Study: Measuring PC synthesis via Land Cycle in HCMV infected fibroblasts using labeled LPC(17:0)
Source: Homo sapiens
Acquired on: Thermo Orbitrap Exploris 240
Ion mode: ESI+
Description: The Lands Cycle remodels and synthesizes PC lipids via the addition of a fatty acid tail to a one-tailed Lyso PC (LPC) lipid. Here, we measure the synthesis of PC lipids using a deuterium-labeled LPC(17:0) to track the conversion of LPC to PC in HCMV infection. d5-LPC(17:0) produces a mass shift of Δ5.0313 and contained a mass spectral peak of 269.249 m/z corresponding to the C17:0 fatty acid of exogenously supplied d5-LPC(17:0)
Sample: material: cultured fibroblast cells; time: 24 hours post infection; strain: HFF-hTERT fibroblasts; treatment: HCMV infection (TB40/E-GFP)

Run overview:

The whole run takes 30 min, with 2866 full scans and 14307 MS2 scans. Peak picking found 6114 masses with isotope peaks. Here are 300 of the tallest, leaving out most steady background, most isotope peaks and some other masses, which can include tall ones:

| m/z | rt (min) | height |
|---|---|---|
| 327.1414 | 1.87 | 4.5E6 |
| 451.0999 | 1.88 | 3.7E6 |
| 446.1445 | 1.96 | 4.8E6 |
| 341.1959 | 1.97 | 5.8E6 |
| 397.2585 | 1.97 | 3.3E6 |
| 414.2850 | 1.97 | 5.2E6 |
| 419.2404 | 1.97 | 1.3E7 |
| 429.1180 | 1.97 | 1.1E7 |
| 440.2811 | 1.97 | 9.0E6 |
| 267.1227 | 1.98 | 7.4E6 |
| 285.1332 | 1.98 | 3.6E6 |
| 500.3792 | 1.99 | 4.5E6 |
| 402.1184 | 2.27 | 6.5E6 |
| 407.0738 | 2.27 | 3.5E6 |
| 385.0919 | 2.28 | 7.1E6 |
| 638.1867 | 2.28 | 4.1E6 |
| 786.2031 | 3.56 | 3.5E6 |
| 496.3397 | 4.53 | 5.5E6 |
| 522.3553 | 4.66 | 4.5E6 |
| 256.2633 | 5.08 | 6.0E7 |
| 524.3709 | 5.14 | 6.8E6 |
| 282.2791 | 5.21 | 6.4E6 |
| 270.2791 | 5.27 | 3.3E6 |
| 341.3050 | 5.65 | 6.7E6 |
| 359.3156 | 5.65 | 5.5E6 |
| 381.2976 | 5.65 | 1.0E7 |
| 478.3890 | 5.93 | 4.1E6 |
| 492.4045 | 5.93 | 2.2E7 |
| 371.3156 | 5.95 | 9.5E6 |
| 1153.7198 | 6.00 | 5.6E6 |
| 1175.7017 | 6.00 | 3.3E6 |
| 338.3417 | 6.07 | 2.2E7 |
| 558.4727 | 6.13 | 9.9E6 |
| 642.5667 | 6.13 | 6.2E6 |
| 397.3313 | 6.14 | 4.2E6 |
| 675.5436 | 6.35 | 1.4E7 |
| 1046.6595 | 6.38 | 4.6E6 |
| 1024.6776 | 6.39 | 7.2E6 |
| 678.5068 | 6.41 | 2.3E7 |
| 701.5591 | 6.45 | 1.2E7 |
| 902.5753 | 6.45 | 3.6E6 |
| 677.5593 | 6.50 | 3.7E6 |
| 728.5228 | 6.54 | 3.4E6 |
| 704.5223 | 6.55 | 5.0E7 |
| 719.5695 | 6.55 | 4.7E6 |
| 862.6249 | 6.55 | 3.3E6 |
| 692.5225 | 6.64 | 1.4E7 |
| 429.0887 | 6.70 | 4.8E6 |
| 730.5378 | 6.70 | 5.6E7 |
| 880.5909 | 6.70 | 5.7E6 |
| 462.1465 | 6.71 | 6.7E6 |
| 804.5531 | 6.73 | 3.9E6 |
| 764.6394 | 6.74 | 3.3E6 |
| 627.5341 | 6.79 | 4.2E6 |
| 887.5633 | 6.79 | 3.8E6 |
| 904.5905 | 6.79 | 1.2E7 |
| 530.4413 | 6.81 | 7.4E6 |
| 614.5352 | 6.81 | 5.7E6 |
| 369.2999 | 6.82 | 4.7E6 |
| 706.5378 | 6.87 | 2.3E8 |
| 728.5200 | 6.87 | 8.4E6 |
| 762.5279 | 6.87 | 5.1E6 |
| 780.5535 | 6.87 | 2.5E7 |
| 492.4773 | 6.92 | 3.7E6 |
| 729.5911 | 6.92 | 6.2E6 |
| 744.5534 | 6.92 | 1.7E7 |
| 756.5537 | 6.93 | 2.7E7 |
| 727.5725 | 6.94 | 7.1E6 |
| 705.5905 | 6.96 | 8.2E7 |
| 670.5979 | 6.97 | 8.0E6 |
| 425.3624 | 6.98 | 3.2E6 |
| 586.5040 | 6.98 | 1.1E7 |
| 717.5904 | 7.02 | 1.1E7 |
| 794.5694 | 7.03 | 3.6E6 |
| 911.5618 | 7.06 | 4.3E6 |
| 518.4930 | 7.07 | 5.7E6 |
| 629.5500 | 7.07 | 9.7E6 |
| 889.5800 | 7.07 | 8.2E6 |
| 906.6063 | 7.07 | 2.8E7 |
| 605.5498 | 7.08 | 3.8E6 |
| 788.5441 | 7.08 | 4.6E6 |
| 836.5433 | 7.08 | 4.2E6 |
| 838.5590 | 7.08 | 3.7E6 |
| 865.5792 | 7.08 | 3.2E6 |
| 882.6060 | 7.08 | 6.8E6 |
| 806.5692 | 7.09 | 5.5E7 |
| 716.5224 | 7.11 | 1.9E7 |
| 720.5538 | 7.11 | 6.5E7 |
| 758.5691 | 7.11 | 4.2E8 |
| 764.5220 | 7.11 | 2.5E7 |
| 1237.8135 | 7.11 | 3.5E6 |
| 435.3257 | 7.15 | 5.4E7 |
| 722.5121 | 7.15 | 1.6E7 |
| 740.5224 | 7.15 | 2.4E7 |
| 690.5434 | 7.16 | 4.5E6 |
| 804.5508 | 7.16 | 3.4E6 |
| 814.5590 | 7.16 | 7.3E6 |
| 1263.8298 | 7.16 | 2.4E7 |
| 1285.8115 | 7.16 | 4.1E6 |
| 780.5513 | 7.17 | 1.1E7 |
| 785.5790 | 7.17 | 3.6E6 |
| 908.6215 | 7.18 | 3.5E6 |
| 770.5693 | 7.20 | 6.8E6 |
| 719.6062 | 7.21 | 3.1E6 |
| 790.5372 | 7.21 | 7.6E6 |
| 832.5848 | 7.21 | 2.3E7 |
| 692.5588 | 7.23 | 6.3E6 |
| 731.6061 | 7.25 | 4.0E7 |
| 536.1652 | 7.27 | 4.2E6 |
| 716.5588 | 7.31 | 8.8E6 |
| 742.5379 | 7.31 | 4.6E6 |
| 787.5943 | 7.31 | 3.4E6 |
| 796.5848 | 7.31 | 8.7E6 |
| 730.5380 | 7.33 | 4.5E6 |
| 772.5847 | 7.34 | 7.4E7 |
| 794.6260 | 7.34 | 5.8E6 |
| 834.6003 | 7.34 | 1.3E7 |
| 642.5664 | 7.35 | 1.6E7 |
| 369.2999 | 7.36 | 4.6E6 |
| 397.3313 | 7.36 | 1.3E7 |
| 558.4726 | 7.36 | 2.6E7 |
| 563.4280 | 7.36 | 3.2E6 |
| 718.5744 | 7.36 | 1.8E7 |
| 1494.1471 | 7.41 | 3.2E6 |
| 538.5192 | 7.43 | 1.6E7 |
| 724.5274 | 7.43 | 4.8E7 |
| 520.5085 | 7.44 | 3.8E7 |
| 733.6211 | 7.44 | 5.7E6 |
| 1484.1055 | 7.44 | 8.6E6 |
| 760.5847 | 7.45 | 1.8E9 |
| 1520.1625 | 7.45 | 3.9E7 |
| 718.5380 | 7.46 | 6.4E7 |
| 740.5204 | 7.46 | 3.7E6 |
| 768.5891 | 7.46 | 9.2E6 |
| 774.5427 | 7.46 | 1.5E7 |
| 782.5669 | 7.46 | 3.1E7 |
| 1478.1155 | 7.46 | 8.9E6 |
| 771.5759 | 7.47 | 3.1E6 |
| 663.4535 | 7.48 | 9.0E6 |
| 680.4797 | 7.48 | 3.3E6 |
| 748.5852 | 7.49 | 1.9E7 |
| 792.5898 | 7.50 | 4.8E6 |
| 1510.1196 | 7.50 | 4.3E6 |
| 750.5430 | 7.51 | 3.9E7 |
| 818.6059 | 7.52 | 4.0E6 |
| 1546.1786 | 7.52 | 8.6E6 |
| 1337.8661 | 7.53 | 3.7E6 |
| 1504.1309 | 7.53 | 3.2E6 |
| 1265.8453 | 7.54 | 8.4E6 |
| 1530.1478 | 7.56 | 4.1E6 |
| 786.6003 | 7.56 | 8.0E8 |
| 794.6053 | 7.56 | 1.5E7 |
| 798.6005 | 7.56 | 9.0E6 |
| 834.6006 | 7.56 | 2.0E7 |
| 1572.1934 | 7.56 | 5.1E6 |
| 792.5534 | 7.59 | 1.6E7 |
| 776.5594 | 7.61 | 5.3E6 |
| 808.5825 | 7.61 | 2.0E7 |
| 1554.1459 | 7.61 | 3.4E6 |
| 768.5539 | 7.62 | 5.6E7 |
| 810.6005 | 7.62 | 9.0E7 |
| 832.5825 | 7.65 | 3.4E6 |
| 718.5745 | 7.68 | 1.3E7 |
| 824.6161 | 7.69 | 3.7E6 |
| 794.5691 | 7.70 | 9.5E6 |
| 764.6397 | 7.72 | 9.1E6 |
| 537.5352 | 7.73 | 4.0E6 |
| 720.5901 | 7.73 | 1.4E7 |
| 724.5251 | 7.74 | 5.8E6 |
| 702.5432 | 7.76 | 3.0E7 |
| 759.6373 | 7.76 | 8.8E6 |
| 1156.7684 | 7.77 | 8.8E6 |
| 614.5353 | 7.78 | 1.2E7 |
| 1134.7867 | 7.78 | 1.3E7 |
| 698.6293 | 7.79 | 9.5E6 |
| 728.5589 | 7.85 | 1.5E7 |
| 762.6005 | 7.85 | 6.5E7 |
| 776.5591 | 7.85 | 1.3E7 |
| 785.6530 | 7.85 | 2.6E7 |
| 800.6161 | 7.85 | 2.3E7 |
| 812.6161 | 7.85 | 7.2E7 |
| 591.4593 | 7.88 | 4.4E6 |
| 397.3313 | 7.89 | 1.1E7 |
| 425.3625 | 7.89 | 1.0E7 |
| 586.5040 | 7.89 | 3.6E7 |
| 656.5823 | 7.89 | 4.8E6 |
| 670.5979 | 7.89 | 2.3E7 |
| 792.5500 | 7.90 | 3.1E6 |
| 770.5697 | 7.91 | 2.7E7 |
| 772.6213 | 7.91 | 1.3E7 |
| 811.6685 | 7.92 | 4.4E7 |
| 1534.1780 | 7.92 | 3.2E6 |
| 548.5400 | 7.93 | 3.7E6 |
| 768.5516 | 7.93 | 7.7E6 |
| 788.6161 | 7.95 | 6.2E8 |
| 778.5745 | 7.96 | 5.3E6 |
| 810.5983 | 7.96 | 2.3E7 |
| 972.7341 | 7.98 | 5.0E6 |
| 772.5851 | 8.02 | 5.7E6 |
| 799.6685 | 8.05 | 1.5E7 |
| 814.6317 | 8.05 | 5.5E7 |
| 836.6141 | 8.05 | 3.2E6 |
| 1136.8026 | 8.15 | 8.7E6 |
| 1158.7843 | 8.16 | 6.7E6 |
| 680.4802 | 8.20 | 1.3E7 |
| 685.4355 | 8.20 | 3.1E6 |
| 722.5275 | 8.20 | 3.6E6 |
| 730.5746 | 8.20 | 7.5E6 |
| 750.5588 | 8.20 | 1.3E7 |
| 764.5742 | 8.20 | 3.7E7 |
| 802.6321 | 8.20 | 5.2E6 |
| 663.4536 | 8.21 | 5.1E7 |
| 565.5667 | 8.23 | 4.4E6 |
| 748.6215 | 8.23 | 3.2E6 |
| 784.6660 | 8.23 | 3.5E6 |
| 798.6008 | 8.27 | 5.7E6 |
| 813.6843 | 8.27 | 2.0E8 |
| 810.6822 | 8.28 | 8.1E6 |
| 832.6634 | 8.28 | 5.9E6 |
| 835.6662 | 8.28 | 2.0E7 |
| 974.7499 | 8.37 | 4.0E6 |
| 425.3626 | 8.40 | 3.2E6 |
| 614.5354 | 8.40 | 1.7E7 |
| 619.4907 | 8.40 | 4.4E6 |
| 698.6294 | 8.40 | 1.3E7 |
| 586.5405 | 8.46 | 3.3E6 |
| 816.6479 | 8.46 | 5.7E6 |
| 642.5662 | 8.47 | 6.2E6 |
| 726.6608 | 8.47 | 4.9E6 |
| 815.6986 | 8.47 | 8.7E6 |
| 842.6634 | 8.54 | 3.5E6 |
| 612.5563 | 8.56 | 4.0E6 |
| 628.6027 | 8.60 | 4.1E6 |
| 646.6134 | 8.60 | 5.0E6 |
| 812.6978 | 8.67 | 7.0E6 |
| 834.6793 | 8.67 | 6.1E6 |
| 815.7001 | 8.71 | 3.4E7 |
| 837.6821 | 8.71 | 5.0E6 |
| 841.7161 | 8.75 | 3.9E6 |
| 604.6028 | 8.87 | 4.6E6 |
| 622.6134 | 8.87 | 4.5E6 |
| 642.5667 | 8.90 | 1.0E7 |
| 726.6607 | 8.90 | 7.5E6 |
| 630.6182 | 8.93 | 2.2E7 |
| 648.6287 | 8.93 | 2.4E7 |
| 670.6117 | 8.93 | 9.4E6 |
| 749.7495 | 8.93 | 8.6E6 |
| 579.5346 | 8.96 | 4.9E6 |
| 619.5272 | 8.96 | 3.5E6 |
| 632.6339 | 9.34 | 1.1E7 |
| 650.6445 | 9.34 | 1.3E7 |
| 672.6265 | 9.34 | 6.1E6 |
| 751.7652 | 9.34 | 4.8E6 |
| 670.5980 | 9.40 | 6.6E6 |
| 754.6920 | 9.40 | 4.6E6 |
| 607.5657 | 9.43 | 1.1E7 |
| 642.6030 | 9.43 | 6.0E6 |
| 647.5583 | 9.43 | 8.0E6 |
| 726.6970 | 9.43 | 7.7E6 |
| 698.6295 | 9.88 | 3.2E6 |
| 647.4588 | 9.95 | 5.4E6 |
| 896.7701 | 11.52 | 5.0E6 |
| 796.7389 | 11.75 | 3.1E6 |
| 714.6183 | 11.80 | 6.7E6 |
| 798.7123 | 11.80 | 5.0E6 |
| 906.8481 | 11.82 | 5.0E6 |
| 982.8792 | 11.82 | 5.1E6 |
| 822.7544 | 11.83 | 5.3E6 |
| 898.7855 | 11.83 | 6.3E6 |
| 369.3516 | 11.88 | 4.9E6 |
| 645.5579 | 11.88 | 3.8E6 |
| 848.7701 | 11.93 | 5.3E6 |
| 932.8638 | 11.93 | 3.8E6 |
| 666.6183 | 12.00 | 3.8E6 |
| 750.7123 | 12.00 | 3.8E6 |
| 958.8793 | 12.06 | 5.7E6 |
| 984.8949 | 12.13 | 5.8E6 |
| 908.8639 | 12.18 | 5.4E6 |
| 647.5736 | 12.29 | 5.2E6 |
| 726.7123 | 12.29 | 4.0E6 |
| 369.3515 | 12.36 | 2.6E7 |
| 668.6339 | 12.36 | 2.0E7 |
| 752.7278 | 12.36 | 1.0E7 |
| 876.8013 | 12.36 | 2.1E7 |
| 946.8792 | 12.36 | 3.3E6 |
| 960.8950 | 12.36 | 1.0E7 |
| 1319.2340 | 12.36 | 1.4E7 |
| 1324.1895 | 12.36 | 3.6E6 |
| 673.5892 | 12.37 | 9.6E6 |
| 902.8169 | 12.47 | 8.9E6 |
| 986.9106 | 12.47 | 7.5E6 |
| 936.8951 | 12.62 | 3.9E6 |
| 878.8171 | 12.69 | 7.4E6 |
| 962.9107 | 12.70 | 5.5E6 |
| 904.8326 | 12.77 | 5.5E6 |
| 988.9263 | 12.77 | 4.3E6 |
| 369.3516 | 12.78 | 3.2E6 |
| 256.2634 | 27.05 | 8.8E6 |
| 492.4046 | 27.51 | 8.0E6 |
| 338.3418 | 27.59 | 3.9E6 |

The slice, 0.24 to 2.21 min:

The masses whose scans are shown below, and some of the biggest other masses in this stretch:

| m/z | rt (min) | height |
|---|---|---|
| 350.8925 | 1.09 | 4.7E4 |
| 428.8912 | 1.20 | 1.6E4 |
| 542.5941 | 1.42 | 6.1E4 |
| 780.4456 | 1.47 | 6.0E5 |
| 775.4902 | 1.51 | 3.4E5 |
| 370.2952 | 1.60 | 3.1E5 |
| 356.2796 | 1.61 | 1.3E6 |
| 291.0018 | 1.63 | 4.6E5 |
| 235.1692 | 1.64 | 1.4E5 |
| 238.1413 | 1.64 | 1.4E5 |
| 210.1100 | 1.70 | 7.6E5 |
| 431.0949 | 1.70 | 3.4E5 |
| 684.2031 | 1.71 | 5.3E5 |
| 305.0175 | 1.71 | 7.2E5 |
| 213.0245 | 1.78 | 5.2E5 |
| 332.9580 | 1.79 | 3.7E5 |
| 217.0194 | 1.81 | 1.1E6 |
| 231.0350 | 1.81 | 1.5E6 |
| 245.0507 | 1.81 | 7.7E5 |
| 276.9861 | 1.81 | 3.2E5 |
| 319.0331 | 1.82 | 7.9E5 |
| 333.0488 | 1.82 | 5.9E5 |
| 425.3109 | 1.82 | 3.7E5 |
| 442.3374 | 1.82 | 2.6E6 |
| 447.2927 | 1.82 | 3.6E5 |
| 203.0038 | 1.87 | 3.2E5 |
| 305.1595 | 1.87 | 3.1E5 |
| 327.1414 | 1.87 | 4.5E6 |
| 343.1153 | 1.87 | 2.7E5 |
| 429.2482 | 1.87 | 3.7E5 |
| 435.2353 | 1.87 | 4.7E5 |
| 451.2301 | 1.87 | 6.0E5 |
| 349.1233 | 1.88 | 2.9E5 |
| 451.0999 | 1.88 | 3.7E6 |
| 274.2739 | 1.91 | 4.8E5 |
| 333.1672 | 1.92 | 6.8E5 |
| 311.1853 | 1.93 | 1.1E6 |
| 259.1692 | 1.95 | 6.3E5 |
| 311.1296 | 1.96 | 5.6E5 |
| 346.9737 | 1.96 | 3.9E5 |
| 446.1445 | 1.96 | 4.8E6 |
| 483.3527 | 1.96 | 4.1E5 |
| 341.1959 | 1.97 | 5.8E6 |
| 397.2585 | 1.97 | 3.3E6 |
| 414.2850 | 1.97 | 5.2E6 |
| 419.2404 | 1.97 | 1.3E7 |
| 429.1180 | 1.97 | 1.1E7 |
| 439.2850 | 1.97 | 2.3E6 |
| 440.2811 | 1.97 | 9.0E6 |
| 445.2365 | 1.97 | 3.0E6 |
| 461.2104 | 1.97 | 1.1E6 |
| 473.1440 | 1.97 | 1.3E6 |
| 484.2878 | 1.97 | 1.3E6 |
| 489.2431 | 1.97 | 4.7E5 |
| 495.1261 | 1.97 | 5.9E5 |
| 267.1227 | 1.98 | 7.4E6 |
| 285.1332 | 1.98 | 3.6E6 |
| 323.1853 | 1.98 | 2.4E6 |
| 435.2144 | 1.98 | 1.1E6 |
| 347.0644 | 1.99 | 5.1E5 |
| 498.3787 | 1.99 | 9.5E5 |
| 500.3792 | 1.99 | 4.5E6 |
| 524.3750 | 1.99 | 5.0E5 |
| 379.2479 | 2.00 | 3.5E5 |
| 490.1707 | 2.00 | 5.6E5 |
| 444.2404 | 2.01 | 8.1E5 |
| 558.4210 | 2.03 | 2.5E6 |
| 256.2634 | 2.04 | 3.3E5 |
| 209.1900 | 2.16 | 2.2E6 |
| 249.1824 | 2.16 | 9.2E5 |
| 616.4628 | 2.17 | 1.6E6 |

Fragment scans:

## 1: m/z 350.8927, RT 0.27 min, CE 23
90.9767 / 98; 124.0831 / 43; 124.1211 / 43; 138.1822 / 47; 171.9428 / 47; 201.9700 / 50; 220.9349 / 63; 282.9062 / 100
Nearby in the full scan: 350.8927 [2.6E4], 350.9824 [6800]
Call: Reads as inorganic or metal-containing ion. Confidence 0.65.

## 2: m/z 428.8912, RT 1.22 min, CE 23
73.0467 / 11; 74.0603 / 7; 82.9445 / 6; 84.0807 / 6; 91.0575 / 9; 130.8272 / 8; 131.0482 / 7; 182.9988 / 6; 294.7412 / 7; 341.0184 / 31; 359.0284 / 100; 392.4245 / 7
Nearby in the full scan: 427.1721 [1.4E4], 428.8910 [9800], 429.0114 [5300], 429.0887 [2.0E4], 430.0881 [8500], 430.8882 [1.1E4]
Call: Reads as siloxane background ion. Confidence 0.95. The spectrum may be mixed.

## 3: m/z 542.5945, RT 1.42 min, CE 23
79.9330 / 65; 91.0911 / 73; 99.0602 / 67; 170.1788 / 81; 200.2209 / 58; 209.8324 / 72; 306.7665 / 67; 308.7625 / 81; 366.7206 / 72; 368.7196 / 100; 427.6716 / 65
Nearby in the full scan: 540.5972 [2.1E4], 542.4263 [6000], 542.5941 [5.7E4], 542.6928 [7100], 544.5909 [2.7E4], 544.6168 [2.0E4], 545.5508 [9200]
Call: Reads as inorganic or metal-containing ion. Confidence 0.65.

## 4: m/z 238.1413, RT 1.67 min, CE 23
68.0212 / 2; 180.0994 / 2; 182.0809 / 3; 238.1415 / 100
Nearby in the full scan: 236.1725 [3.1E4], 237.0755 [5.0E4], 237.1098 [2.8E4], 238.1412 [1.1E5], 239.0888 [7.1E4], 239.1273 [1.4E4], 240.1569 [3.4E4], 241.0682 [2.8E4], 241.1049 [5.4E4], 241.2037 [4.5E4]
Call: Best ion formula, uncertain: C11H21NNaO3+.

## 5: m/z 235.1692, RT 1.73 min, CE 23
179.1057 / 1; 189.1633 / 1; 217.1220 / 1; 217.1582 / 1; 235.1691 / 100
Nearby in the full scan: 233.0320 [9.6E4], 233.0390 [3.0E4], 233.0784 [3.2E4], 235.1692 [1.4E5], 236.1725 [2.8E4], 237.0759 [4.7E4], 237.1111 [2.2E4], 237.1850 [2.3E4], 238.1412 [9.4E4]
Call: Likely formula C15H22O2 ([M+H]+, ion C15H23O2+). Confidence 0.72.
Ranked candidates for C15H22O2 [M+H]+:
  0.23 C=C1CCCC(C)(C)C12CC=C(C(=O)O)CC2
  0.06 Lychnophoric acid, C=C1CCC=C(C(=O)O)CCC2C1CC2(C)C
  0.71 not listed
Annotated peaks:
  179.1057 C11H15O2+ (C4H8 lost)
  189.1633 C14H21+ (CH2O2 lost)
  217.1582 C15H21O+ (H2O lost)
  235.1691 C15H23O2+ (precursor)

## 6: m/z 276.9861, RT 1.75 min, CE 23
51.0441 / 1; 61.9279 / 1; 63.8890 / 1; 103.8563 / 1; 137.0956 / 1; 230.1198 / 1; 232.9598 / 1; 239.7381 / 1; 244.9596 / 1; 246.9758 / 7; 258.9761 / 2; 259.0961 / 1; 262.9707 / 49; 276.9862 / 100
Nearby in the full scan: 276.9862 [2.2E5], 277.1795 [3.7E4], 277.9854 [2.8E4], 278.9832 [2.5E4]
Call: Reads as inorganic or metal-containing ion. Confidence 0.80.

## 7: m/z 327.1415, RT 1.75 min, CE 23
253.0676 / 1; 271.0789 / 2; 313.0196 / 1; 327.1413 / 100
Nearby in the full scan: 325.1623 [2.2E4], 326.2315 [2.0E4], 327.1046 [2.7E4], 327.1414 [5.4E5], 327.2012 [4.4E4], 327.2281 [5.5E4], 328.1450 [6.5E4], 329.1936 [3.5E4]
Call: Composition C14H24NaO7+; not identified further. Confidence 0.92.
Ranked candidates for C14H24O7 [M+Na]+:
  0.32 5-butoxy-3-butoxycarbonyl-3-hydroxy-5-oxopentanoic acid, CCCCOC(=O)CC(O)(CC(=O)O)C(=O)OCCCC
  0.03 1,3-Dibutyl citrate, CCCCOC(=O)CC(O)(CC(=O)OCCCC)C(=O)O
  0.65 not listed
Annotated peaks:
  253.0676 C10H14NaO6+ (C4H10O lost)
  271.0789 C10H16NaO7+ (C4H8 lost)
  327.1413 C14H24NaO7+ (precursor)

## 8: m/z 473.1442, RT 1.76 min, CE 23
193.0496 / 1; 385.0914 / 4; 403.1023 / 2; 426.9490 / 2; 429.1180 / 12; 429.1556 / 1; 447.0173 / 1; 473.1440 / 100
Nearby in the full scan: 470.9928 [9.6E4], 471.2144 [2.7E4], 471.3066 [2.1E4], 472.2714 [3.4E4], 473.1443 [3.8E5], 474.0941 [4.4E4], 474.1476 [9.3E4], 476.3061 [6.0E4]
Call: [M+H]+ of C24H24O10; a weak lead is O=C1OCCOCCOC(=O)c2cccc(c2)C(=O)OCCOCCOC(=O)c2cccc1c2 or something close to it. Confidence 0.52.
Annotated peaks:
  193.0496 C10H9O4+
  385.0914 C20H17O8+ (C4H8O2 lost)
  403.1023 C20H19O9+ (C4H6O lost)
  429.1180 C22H21O9+ (C2H4O lost)
  473.1440 C24H25O10+ (precursor)

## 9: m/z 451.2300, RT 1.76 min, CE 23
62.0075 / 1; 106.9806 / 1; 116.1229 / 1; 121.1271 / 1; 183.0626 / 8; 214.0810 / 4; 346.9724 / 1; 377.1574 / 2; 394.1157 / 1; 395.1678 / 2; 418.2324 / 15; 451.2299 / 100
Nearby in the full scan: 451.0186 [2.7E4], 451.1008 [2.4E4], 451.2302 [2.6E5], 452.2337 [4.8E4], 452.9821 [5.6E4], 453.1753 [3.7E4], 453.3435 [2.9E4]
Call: Best ion formula, uncertain: C22H36NaO8+. Confidence 0.56.
Annotated peaks:
  183.0626 C7H12NaO4+
  377.1574 C18H26NaO7+ (C4H10O lost)
  395.1678 C18H28NaO8+ (C4H8 lost)
  451.2299 C22H36NaO8+ (precursor)

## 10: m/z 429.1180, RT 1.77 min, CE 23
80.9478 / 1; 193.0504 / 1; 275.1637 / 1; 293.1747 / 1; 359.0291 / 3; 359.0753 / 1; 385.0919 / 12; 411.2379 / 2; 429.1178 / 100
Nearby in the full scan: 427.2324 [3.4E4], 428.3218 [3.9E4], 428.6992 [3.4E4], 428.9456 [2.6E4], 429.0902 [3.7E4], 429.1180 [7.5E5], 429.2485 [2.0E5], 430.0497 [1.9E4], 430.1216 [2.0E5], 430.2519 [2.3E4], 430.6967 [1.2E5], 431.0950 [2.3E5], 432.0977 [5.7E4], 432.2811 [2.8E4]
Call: Reads as siloxane background ion. This scan alone may not settle the call. Confidence 0.93.

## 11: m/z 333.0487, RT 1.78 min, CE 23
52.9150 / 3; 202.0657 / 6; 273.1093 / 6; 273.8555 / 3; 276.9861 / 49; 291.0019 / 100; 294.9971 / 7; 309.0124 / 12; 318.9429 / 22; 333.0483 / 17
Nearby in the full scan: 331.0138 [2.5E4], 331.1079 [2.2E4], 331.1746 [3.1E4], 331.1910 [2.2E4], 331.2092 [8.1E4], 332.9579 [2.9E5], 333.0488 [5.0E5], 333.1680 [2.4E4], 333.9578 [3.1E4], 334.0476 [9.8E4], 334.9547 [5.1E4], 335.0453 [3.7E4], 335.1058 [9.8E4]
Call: Mass differences fit C3H6 to 291.0019, C4H8 to 276.9861. Candidate ion formulas, none certain: C11H14N2O8P+ 0.12.

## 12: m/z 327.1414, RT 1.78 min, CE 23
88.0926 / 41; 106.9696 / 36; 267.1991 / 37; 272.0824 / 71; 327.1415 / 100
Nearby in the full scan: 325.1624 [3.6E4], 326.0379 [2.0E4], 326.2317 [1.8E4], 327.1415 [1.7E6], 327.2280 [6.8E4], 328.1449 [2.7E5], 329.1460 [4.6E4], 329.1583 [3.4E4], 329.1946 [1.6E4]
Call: Composition C14H24NaO7+; not identified further. This scan alone may not settle the call. Much of the strong signal is not assigned to this ion.

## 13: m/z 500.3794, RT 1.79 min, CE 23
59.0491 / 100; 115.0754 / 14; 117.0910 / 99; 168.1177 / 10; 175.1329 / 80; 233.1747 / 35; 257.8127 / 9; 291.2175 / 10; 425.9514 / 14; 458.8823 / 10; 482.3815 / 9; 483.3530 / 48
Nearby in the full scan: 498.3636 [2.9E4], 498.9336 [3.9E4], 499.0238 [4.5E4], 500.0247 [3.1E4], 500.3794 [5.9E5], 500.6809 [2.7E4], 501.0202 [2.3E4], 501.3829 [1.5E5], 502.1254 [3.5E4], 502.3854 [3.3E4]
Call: Tentatively PPG (8), CC(O)COC(C)COC(C)COC(C)COC(C)COC(C)COC(C)COC(C)CO (C24H50O9, [M+NH4]+). Confidence 0.69. Likely class: Organooxygen compounds.
Ranked candidates for C24H50O9 [M+NH4]+:
  0.69 PPG (8), CC(O)COC(C)COC(C)COC(C)COC(C)COC(C)COC(C)COC(C)CO
  0.06 CC(O)COC(C)COC(C)COC(C)COCC(C)OCC(C)OCC(C)OCC(C)O
  0.25 not listed
Annotated peaks:
  59.0491 C3H7O+
  115.0754 C6H11O2+
  117.0910 C6H13O2+
  175.1329 C9H19O3+
  233.1747 C12H25O4+
  483.3530 C24H51O9+ (NH3 lost)

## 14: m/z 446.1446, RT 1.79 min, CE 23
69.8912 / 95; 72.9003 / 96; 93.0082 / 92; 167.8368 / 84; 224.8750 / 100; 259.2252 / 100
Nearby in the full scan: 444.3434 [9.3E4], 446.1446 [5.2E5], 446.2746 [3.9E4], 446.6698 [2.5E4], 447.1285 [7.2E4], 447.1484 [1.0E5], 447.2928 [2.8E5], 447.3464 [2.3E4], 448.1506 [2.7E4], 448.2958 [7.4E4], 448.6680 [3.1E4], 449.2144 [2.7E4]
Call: Best ion formula, uncertain: C22H24NO9+. Another ion of the same compound would help confirm this. Much of the strong signal is not assigned to this ion.

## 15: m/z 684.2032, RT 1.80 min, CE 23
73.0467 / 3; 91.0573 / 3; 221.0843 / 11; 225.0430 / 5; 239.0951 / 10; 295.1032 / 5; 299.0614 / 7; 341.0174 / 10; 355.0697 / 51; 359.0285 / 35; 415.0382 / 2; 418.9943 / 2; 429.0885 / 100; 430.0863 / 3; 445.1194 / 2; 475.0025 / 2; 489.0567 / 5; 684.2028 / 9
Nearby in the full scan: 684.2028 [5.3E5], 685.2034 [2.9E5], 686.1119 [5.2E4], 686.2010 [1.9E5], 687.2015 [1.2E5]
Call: Reads as siloxane background ion. Confidence 0.95.

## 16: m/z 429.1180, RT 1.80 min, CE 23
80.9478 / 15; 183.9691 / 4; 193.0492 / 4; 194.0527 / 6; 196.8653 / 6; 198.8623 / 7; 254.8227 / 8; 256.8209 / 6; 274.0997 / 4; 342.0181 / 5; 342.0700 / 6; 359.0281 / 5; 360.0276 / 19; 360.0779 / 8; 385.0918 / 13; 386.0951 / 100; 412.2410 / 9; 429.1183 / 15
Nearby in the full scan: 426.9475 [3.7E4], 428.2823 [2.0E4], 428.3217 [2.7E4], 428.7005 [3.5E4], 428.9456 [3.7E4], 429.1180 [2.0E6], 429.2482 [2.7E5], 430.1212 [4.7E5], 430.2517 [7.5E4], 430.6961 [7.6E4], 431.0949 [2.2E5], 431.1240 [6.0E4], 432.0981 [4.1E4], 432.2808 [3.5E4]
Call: Best ion formula, uncertain: C22H21O9+. This scan alone may not settle the call. Much of the strong signal is not assigned to this ion.

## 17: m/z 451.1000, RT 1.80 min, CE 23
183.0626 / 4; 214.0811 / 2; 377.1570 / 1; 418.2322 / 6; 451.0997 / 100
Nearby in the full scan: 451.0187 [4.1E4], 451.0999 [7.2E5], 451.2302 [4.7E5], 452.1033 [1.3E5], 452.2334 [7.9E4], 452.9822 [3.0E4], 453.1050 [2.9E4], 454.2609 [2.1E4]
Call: Best ion formula, uncertain: C22H20NaO9+. Another ion of the same compound would help confirm this.

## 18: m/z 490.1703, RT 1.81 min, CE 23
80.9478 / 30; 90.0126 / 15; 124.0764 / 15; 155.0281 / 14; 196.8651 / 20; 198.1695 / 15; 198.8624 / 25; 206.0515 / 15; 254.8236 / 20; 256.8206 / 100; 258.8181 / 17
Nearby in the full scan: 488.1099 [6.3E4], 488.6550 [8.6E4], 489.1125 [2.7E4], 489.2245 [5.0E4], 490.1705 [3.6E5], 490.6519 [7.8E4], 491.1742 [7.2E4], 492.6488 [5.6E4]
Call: Best ion formula, uncertain: C24H28NO10+. Another ion of the same compound would help confirm this. Much of the strong signal is not assigned to this ion.

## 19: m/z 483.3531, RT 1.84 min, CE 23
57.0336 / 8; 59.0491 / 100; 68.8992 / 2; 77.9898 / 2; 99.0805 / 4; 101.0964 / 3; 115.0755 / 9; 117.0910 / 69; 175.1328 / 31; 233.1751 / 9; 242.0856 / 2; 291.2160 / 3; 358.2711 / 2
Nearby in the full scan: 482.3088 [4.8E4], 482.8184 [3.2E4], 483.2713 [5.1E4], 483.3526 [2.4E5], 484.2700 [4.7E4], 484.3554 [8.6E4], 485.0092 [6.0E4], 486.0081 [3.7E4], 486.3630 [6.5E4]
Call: Appears at about the same time as scan 13, and together they fit one molecule, C24H50O9, as [M+NH4]+ there and [M+H]+ here. Neutral formula C24H50O9 ([M+H]+); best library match PPG (8), SMILES CC(O)COC(C)COC(C)COC(C)COC(C)COC(C)COC(C)COC(C)CO. (Organooxygen compounds).
Annotated peaks:
  57.0336 C3H5O+
  59.0491 C3H7O+
  99.0805 C6H11O+
  101.0964 C6H13O+
  115.0755 C6H11O2+
  117.0910 C6H13O2+
  175.1328 C9H19O3+
  233.1751 C12H25O4+

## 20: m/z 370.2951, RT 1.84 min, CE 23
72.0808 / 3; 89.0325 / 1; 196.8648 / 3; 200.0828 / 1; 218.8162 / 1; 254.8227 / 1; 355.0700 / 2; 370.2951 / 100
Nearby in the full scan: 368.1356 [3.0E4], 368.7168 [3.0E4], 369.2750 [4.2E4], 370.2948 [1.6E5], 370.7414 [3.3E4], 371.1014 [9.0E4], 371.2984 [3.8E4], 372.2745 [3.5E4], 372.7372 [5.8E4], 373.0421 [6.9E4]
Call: Best ion formula, uncertain: C21H40NO4+. This scan alone may not settle the call.

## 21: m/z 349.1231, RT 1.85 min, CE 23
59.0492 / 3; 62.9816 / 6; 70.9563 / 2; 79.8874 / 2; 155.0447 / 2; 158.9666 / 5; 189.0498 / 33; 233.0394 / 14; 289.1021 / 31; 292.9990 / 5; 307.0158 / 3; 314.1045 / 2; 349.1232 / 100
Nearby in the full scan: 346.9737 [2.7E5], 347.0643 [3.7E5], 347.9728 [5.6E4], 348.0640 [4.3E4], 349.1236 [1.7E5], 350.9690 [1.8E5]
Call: Appears at about the same time as scan 7, and together they fit one molecule, C14H24O7, as [M+Na]+ there and [M+2Na-H]+ here. Going by this scan only: Mass differences fit C2H4O2 to 289.1021.

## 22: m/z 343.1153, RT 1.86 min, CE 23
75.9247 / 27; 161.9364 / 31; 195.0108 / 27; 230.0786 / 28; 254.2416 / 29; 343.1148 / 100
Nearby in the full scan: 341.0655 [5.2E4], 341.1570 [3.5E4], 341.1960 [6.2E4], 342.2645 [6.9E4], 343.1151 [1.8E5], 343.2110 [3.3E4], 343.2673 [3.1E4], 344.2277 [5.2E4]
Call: Appears at about the same time as scan 7, and together they fit one molecule, C14H24O7, as [M+Na]+ there and [M+K]+ here. From this scan alone: Best ion formula, uncertain: C17H20NaO6+.

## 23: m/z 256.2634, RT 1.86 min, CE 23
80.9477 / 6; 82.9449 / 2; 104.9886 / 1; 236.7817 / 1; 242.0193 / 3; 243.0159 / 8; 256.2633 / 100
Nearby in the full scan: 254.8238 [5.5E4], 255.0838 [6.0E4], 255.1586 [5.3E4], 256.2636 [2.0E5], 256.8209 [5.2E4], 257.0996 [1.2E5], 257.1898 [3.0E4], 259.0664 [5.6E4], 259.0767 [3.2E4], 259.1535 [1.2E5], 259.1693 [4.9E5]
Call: Best ion formula, uncertain: C16H34NO+. This scan alone may not settle the call.

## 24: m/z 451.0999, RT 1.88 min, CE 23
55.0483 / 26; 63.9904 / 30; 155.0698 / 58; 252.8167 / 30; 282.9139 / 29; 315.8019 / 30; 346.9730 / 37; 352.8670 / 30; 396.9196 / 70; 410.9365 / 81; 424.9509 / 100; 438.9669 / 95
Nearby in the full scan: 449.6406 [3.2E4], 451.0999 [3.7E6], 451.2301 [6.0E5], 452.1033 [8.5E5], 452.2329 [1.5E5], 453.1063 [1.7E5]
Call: Best ion formula, uncertain: C22H20NaO9+. Another ion of the same compound would help confirm this. Much of the strong signal is not assigned to this ion.

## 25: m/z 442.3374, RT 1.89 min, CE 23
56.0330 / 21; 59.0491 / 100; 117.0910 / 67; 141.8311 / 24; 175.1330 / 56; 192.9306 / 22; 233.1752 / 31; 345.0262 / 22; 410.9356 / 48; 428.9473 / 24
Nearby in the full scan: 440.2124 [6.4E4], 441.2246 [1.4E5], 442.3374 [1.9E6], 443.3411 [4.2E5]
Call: Likely PPG (7), CC(O)COC(C)COC(C)COC(C)COC(C)COC(C)COC(C)CO (C21H44O8, [M+NH4]+). Confidence 0.82. Likely class: Organooxygen compounds.
Ranked candidates for C21H44O8 [M+NH4]+:
  0.82 PPG (7), CC(O)COC(C)COC(C)COC(C)COC(C)COC(C)COC(C)CO
  0.18 not listed
Annotated peaks:
  59.0491 C3H7O+
  117.0910 C6H13O2+
  175.1330 C9H19O3+
  233.1752 C12H25O4+

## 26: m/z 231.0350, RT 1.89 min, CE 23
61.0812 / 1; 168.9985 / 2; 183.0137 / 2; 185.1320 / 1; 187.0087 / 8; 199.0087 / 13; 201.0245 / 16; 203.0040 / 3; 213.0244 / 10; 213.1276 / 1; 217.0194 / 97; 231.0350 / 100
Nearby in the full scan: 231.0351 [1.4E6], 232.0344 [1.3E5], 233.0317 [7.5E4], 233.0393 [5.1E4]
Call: Reads as metal adduct ion. Confidence 0.51.

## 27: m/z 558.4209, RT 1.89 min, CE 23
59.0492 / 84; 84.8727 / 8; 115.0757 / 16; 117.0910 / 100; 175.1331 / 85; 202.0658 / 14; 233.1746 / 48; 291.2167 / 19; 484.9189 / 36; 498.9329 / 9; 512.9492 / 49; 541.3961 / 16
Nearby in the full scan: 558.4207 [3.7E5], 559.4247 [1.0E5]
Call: Likely PPG (9), CC(O)COC(C)COC(C)COC(C)COC(C)COC(C)COC(C)COC(C)COC(C)CO (C27H56O10, [M+NH4]+). Confidence 0.85. Likely class: Organooxygen compounds.
Ranked candidates for C27H56O10 [M+NH4]+:
  0.85 PPG (9), CC(O)COC(C)COC(C)COC(C)COC(C)COC(C)COC(C)COC(C)COC(C)CO
  0.15 not listed
Annotated peaks:
  59.0492 C3H7O+
  115.0757 C6H11O2+
  117.0910 C6H13O2+
  175.1331 C9H19O3+
  233.1746 C12H25O4+
  291.2167 C15H31O5+

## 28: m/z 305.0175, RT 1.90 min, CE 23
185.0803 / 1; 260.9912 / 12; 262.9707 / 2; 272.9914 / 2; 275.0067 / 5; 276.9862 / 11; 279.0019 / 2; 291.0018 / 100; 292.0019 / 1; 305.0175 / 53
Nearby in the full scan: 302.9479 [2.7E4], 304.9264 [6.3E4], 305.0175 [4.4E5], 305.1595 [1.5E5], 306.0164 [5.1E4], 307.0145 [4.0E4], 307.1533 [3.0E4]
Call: Reads as metal adduct ion. Confidence 0.82.

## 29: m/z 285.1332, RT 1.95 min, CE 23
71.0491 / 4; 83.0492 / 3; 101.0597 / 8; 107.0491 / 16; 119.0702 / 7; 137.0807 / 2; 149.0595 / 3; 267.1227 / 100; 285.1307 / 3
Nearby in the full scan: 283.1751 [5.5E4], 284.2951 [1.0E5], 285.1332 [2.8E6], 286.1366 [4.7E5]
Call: Likely formula C14H20O6 ([M+H]+, ion C14H21O6+). Confidence 0.99. Likely class: Fatty Acyls.
Ranked candidates for C14H20O6 [M+H]+:
  0.21 O=C(CCc1ccc(O)cc1)OCC(CO)(CO)CO (in silico)
  0.79 not listed
Annotated peaks:
  101.0597 C5H9O2+ (C9H12O4 lost)
  107.0491 C7H7O+ (C7H14O5 lost)
  119.0702 C5H11O3+ (C9H10O3 lost)
  267.1227 C14H19O5+ (H2O lost)
  285.1307 C14H21O6+ (precursor)

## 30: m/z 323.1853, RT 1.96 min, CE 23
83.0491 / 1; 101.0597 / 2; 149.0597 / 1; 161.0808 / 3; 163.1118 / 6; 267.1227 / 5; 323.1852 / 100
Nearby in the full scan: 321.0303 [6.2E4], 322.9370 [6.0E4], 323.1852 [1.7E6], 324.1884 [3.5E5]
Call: Best ion formula, uncertain: C18H27O5+. Confidence 0.81.
Annotated peaks:
  83.0491 C5H7O+
  101.0597 C5H9O2+
  149.0597 C9H9O2+ (C9H18O3 lost)
  161.0808 C7H13O4+ (C11H14O lost)
  163.1118 C11H15O+ (C7H12O4 lost)
  267.1227 C14H19O5+ (C4H8 lost)
  323.1852 C18H27O5+ (precursor)

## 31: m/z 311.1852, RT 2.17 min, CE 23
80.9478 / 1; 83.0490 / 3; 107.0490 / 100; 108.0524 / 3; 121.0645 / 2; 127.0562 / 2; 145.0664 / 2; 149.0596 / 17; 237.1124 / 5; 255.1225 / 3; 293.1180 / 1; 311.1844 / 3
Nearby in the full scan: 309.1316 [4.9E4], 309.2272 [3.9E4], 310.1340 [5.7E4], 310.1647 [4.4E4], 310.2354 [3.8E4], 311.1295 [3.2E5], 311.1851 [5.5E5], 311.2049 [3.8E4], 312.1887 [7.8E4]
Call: Best ion formula, uncertain: C17H27O5+. Another ion of the same compound would help confirm this. Confidence 0.70.
Annotated peaks:
  107.0490 C7H7O+
  149.0596 C9H9O2+ (C8H18O3 lost)
  237.1124 C13H17O4+ (C4H10O lost)
  311.1844 C17H27O5+ (precursor)

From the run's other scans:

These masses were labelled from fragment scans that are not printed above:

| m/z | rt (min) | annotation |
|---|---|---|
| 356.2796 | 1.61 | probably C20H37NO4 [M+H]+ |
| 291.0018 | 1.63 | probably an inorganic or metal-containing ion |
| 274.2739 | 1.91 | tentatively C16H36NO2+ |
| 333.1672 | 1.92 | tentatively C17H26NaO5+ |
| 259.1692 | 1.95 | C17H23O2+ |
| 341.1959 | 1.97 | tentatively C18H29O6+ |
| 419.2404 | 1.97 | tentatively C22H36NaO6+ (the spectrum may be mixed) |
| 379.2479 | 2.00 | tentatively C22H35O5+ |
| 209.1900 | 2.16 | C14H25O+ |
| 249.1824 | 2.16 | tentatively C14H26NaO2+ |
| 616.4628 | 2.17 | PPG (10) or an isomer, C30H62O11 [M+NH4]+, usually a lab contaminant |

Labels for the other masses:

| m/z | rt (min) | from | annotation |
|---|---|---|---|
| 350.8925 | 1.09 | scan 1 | probably an inorganic or metal-containing ion |
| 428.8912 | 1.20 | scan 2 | probably a siloxane background ion |
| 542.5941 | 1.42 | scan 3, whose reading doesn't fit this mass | unknown |
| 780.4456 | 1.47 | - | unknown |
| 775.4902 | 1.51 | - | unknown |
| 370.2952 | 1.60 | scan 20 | tentatively C21H40NO4+ |
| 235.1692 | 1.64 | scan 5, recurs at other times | probably C15H22O2 [M+H]+ (perhaps background, or a peak's tail) |
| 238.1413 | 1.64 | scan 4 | tentatively C11H21NNaO3+ |
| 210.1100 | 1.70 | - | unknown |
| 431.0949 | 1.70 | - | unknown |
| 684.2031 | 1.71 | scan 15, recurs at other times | probably a siloxane background ion (perhaps background, or a peak's tail) |
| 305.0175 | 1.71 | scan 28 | probably a metal adduct ion |
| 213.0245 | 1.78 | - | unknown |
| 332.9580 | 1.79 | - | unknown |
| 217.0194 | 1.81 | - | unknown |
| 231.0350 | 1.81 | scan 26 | probably a metal adduct ion |
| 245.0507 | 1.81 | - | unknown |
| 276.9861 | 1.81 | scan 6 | probably an inorganic or metal-containing ion |
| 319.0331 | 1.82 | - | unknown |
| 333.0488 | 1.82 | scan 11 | unknown |
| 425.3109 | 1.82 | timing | probably [M+H]+ of the molecule that gives 442.3374 (likely PPG (7)), usually a lab contaminant |
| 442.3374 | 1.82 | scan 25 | likely PPG (7), C21H44O8 [M+NH4]+, usually a lab contaminant |
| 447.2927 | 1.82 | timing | probably [M+Na]+ of the molecule that gives 442.3374 (likely PPG (7)), usually a lab contaminant |
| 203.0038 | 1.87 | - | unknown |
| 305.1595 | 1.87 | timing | probably [M+H]+ of the molecule that gives 327.1414 (C14H24O7) |
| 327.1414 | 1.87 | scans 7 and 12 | C14H24NaO7+, which with 305.1595 and 349.1233 fits [M+Na]+ of C14H24O7 |
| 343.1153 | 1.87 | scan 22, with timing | tentatively C17H20NaO6+, though it may just be [M+K]+ of the molecule that gives 327.1414 (C14H24O7) |
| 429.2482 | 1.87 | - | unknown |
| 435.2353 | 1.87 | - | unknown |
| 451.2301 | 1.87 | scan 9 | tentatively C22H36NaO8+ |
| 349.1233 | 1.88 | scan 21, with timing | probably [M+2Na-H]+ of the molecule that gives 327.1414 (C14H24O7) |
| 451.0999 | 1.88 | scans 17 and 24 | tentatively C22H20NaO9+, which with 429.1180 and 446.1445 fits [M+Na]+ of C22H20O9 |
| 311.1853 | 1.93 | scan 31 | tentatively C17H27O5+ |
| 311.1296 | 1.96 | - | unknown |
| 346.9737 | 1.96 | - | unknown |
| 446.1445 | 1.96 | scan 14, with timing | probably [M+NH4]+ of the molecule that gives 451.0999 (tentatively C22H20O9) |
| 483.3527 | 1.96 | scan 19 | putatively PPG (8), C24H50O9 [M+H]+, usually a lab contaminant |
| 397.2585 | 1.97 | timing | probably [M+H]+ of the molecule that gives 419.2404 (tentatively C22H36O6) |
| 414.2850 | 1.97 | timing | probably [M+NH4]+ of the molecule that gives 419.2404 (tentatively C22H36O6) |
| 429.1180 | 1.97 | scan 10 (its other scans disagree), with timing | probably [M+H]+ of the molecule that gives 451.0999 (tentatively C22H20O9) |
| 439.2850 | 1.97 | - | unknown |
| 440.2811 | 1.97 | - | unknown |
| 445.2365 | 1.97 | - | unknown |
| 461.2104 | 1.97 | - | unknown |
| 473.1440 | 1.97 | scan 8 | tentatively O=C1OCCOCCOC(=O)c2cccc(c2)C(=O)OCCOCCOC(=O)c2cccc1c2 or an isomer, C24H24O10 [M+H]+, usually a lab contaminant |
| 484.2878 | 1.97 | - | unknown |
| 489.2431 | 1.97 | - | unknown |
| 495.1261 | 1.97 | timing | probably [M+Na]+ of the molecule that gives 473.1440 (C24H24O10), usually a lab contaminant |
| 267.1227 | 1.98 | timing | probably [M+H-H2O]+ of the molecule that gives 285.1332 (C14H20O6) |
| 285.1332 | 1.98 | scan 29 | probably C14H20O6 [M+H]+ |
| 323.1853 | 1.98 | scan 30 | tentatively C18H27O5+ |
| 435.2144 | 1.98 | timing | probably [M+K]+ of the molecule that gives 419.2404 (tentatively C22H36O6) |
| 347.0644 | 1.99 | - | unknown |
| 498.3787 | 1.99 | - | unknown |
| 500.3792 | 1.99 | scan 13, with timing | probably [M+NH4]+ of the molecule that gives 483.3527 (putatively PPG (8)), usually a lab contaminant |
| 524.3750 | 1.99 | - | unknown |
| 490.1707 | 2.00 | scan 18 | tentatively C24H28NO10+ (the spectrum may be mixed) |
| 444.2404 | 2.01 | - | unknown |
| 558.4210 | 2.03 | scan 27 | likely PPG (9), C27H56O10 [M+NH4]+, usually a lab contaminant |
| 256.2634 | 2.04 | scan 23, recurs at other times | tentatively C16H34NO+ (perhaps background, or a peak's tail) |

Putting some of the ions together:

- At 1.82 min, 3 masses probably come from one molecule, likely PPG (7) (C21H44O8), usually a lab contaminant: 442.3374 [M+NH4]+, 425.3109 [M+H]+ and 447.2927 [M+Na]+.
- At 1.87 min, 3 masses probably come from one molecule, C14H24O7: 327.1414 [M+Na]+, 305.1595 [M+H]+ and 349.1233 [M+2Na-H]+.
- At 1.88 min, 3 masses probably come from one molecule, C22H20O9: 451.0999 [M+Na]+, 429.1180 [M+H]+ and 446.1445 [M+NH4]+.
- At 1.96 min, 2 masses probably come from one molecule, putatively PPG (8) (C24H50O9), usually a lab contaminant: 483.3527 [M+H]+ and 500.3792 [M+NH4]+.
- At 1.97 min, 2 masses probably come from one molecule, tentatively O=C1OCCOCCOC(=O)c2cccc(c2)C(=O)OCCOCCOC(=O)c2cccc1c2 or an isomer (C24H24O10), usually a lab contaminant: 473.1440 [M+H]+ and 495.1261 [M+Na]+.
- At 1.97 min, 4 masses probably come from one molecule, C22H36O6: 419.2404 [M+Na]+, 397.2585 [M+H]+, 414.2850 [M+NH4]+ and 435.2144 [M+K]+.
- At 1.98 min, 2 masses probably come from one molecule, C14H20O6: 285.1332 [M+H]+ and 267.1227 [M+H-H2O]+.